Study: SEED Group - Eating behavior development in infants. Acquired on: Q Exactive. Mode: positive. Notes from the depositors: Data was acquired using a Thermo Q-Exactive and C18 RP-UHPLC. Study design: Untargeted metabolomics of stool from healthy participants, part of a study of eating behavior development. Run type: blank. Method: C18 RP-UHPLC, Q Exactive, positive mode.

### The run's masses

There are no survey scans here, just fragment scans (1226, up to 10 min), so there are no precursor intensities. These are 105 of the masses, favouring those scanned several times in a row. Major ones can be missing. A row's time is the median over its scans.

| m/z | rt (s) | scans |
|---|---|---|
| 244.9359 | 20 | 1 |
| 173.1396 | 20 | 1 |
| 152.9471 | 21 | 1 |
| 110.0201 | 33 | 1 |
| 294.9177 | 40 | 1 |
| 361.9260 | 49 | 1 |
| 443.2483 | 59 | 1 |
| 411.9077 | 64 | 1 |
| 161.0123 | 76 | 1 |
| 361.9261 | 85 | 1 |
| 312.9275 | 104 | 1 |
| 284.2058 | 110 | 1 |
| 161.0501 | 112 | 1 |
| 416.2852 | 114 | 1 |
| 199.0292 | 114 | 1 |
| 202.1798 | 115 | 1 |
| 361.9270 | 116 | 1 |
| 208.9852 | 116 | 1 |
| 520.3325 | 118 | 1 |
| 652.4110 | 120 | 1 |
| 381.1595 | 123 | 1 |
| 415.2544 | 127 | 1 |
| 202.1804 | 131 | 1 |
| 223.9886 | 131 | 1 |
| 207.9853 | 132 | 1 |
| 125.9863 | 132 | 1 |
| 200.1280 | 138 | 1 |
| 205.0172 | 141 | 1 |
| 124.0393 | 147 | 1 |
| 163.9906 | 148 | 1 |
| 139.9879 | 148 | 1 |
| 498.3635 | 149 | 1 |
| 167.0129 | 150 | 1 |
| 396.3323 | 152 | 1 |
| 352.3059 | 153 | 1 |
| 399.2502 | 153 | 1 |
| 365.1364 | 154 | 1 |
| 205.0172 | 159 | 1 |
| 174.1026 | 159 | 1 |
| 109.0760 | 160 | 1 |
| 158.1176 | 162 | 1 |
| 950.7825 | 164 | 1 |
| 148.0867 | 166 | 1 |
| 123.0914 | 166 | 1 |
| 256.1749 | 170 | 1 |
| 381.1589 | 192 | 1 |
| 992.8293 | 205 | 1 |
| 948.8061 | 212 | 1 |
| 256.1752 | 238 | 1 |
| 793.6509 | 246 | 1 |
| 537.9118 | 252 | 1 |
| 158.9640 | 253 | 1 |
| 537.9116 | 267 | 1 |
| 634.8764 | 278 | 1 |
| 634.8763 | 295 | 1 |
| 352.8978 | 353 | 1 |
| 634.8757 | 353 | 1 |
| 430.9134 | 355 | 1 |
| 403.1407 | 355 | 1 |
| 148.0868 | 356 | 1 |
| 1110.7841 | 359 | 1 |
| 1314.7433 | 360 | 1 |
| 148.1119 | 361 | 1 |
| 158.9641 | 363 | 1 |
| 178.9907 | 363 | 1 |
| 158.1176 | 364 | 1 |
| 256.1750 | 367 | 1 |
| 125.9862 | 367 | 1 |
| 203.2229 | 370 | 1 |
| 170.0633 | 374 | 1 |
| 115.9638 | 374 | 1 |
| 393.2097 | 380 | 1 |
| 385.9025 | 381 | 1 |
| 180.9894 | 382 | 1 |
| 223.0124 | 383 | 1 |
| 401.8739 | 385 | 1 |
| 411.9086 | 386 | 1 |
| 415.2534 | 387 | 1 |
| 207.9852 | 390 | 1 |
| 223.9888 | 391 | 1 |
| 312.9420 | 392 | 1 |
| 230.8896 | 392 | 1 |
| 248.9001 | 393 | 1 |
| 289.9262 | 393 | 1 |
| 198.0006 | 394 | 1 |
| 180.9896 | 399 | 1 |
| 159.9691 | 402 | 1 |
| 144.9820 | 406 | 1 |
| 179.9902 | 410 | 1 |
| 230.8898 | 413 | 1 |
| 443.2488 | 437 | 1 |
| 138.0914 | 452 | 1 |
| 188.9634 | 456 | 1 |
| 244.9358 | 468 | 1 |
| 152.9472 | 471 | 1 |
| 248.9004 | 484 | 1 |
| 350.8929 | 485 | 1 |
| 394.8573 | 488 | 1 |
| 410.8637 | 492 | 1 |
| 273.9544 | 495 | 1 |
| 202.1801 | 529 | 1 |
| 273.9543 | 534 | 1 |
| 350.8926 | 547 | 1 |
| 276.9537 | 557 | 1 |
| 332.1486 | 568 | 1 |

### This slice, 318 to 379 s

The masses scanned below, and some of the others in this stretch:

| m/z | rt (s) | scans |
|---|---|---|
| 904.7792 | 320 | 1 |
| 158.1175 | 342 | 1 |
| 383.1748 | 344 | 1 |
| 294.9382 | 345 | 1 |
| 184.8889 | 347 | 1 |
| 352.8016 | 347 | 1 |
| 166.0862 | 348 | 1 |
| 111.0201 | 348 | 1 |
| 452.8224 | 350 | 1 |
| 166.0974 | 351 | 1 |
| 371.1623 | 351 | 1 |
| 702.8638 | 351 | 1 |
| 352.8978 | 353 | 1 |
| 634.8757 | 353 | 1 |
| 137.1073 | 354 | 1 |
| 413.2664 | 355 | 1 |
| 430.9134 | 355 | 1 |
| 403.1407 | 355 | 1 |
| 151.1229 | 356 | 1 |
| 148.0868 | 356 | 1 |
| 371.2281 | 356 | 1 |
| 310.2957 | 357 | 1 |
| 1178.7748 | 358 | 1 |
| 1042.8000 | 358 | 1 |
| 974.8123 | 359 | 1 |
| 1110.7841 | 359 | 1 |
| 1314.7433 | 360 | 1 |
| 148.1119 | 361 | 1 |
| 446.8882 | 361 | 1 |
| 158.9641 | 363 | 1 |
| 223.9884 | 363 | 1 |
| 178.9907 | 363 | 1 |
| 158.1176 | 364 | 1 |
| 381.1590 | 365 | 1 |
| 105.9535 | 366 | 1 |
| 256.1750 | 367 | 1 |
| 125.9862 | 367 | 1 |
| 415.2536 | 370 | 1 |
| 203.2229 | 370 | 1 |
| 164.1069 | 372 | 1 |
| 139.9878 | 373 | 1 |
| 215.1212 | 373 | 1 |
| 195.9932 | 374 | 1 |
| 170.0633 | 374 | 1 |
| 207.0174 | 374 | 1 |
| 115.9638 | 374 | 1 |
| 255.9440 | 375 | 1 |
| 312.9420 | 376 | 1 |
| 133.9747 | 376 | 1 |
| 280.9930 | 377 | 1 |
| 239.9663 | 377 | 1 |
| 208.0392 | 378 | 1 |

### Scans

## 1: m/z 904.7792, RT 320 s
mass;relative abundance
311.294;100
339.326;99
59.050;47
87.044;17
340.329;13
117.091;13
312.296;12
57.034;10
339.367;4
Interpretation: Low-mass fragments fit 87.044 C4H7O2+, 59.050 C3H7O+, 57.034 C3H5O+. No formula scored well. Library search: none.

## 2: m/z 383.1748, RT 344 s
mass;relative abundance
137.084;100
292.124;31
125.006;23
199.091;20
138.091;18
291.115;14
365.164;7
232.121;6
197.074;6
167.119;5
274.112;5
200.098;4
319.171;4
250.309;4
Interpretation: Likely formula C17H26N4O4S ([M+H]+, ion C17H27N4O4S+).
Peaks:
- 365.164 = C17H25N4O3S+
- 292.124 = C15H20N2O2S+•
- 291.115 = C15H19N2O2S+
- 274.112 = C12H20NO4S+
- 199.091 = C9H15N2OS+
- 197.074 = C9H13N2OS+
- 167.119 = C9H15N2O+
- 138.091 = C8H12NO+
- 137.084 = C8H11NO+•
- 125.006 = C6H5OS+

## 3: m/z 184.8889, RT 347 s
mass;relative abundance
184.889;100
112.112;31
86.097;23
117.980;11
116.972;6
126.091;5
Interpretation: Likely inorganic or metal-containing ion. A better scan would help confirm this.

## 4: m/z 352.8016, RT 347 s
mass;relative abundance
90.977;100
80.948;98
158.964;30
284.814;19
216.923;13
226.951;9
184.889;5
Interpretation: Likely inorganic or metal-containing ion.

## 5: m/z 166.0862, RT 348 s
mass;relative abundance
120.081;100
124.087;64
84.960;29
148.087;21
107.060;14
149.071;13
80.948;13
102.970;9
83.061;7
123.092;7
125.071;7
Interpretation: The ion is C9H12NO2+. A better scan would help confirm this.

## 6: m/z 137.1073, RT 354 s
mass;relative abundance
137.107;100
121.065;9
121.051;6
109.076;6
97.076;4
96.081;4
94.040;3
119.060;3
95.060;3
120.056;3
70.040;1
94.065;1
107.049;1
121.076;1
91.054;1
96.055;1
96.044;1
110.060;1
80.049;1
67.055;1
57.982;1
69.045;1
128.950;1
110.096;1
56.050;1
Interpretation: The ion is C8H13N2+.

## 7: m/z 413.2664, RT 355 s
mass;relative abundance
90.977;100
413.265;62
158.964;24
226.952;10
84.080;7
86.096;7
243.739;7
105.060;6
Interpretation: Best ion formula, uncertain: C24H38NaO4+. A better scan would help confirm this. Some main peaks are unassigned, so the spectrum may be mixed.

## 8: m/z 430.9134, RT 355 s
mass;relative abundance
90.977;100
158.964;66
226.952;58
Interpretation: Likely salt cluster ion.

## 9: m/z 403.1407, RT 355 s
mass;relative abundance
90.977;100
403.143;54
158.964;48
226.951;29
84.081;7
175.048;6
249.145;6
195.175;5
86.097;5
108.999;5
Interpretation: Low-mass fragments fit 86.097 C5H12N+, 84.081 C5H10N+. No formula scored well. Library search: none.

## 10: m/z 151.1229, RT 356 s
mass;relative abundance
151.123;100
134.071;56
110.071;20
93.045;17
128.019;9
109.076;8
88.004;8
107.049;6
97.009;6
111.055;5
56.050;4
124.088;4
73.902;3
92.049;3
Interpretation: Losses from the precursor: C3H6 to 109.076. Low-mass fragments fit 109.076 C6H9N2+, 93.045 C5H5N2+, 92.049 C6H6N+, 56.050 C3H6N+. No formula scored well. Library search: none.

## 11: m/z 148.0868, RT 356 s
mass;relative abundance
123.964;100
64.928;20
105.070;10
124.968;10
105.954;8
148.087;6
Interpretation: Best ion formula, uncertain: C8H10N3+. May be an in-source fragment. Some main peaks are unassigned, so the spectrum may be mixed.

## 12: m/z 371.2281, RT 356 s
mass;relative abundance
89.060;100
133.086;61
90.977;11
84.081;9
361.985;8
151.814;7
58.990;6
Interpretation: Tentatively Octaethylene glycol, OCCOCCOCCOCCOCCOCCOCCOCCO (C16H34O9, [M+H]+). Class: Organooxygen compounds.
Peaks:
- 133.086 = C6H13O3+
- 89.060 = C4H9O2+
Structure candidates for C16H34O9 [M+H]+, most likely first:
- Octaethylene glycol, OCCOCCOCCOCCOCCOCCOCCOCCO 0.52
- none of these 0.48

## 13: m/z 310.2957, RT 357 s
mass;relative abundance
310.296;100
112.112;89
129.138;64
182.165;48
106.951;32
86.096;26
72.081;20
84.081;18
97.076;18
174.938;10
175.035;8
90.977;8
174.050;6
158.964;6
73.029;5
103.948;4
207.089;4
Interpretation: Low-mass fragments fit 129.138 C7H17N2+, 97.076 C5H9N2+, 86.096 C5H12N+, 84.081 C5H10N+, 73.029 C3H5O2+, 72.081 C4H10N+. Often a marker: 86.096 (leucine or isoleucine immonium), 84.081 (lysine or pipecolate immonium); isomers are possible. No formula scored well. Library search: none.

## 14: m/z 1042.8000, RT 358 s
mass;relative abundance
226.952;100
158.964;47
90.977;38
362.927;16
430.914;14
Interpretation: Likely salt cluster ion.

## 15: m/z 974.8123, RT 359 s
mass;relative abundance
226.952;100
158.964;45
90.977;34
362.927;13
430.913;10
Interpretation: Likely salt cluster ion.

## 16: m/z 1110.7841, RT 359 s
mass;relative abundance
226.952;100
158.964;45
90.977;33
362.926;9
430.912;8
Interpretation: Likely salt cluster ion.

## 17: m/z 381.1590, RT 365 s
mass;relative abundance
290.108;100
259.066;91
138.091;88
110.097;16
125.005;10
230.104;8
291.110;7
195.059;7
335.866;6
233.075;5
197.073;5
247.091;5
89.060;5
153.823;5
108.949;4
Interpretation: Low-mass fragments fit 138.091 C8H12NO+, 110.097 C7H12N+. Ranked ion formulas (unconfirmed): C17H25N4O4S+ 0.16. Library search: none.

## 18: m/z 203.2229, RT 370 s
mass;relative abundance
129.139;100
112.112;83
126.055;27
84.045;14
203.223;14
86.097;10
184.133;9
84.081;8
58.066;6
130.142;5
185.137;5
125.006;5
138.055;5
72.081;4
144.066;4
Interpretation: Tentatively Spermine, NCCCNCCCCNCCCN (C10H26N4, [M+H]+).

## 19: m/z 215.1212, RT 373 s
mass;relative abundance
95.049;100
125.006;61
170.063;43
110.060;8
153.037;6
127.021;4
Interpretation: Likely formula C10H18N2OS ([M+H]+, ion C10H19N2OS+).
Peaks:
- 170.063 = C8H12NOS+
- 127.021 = C6H7OS+
- 110.060 = C6H8NO+
- 95.049 = C6H7O+
Structure candidates for C10H18N2OS [M+H]+, most likely first:
- CN(C)Cc1ccc(CSCCN)o1 0.30
- none of these 0.70

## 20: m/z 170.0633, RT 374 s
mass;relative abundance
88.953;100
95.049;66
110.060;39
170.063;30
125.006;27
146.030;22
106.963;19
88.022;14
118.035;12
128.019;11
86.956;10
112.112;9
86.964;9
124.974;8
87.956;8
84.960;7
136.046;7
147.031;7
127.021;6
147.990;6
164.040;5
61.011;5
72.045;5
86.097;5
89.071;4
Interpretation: Best ion formula, uncertain: C8H12NOS+. May be an in-source fragment.

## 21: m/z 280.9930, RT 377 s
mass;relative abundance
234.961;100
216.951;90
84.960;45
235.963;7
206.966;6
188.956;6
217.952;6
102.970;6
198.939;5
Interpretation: Likely inorganic or metal-containing ion.

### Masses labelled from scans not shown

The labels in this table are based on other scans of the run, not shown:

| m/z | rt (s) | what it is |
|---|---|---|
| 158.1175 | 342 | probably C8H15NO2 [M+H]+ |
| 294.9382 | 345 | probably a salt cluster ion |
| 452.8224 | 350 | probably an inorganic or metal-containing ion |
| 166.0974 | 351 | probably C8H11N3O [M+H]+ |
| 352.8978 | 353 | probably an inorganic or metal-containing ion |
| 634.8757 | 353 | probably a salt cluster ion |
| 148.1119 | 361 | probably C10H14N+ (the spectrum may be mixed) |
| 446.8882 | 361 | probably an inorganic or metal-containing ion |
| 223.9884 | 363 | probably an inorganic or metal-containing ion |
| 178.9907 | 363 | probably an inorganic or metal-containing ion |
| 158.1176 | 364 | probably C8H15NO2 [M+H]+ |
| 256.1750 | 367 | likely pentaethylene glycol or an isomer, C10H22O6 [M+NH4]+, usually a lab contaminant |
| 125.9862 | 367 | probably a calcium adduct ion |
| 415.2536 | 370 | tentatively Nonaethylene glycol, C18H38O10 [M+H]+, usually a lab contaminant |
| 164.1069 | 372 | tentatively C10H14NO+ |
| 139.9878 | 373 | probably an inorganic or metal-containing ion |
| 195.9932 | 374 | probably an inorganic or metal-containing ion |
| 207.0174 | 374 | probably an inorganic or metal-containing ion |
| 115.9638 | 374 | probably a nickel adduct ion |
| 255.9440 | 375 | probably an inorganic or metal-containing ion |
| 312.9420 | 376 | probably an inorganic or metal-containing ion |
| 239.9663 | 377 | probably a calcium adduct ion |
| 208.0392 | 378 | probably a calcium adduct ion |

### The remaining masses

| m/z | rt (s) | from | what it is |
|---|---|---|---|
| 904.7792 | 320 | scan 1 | no label |
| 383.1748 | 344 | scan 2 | probably C17H26N4O4S [M+H]+ |
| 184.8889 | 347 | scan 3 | probably an inorganic or metal-containing ion |
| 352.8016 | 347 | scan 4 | probably an inorganic or metal-containing ion |
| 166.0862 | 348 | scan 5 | probably C9H12NO2+ |
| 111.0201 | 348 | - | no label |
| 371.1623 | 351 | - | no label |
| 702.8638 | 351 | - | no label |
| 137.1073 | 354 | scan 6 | probably C8H13N2+ |
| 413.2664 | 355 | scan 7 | tentatively C24H38NaO4+ (the spectrum may be mixed) |
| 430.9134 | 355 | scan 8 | probably a salt cluster ion |
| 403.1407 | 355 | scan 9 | no label |
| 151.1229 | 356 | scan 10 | no label |
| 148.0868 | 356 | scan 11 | tentatively C8H10N3+ (the spectrum may be mixed) |
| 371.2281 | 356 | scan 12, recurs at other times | tentatively Octaethylene glycol, C16H34O9 [M+H]+, usually a lab contaminant (perhaps background, or a peak's tail) |
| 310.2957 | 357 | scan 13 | no label |
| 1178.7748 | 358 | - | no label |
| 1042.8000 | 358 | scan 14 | probably a salt cluster ion |
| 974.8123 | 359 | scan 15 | probably a salt cluster ion |
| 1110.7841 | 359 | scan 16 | probably a salt cluster ion |
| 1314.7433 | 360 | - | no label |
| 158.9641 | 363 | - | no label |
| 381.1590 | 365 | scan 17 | no label |
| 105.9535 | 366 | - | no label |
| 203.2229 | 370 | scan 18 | tentatively Spermine, C10H26N4 [M+H]+ |
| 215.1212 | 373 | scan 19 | probably C10H18N2OS [M+H]+ |
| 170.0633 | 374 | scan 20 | tentatively C8H12NOS+ |
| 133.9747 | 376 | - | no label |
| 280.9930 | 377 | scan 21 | probably an inorganic or metal-containing ion |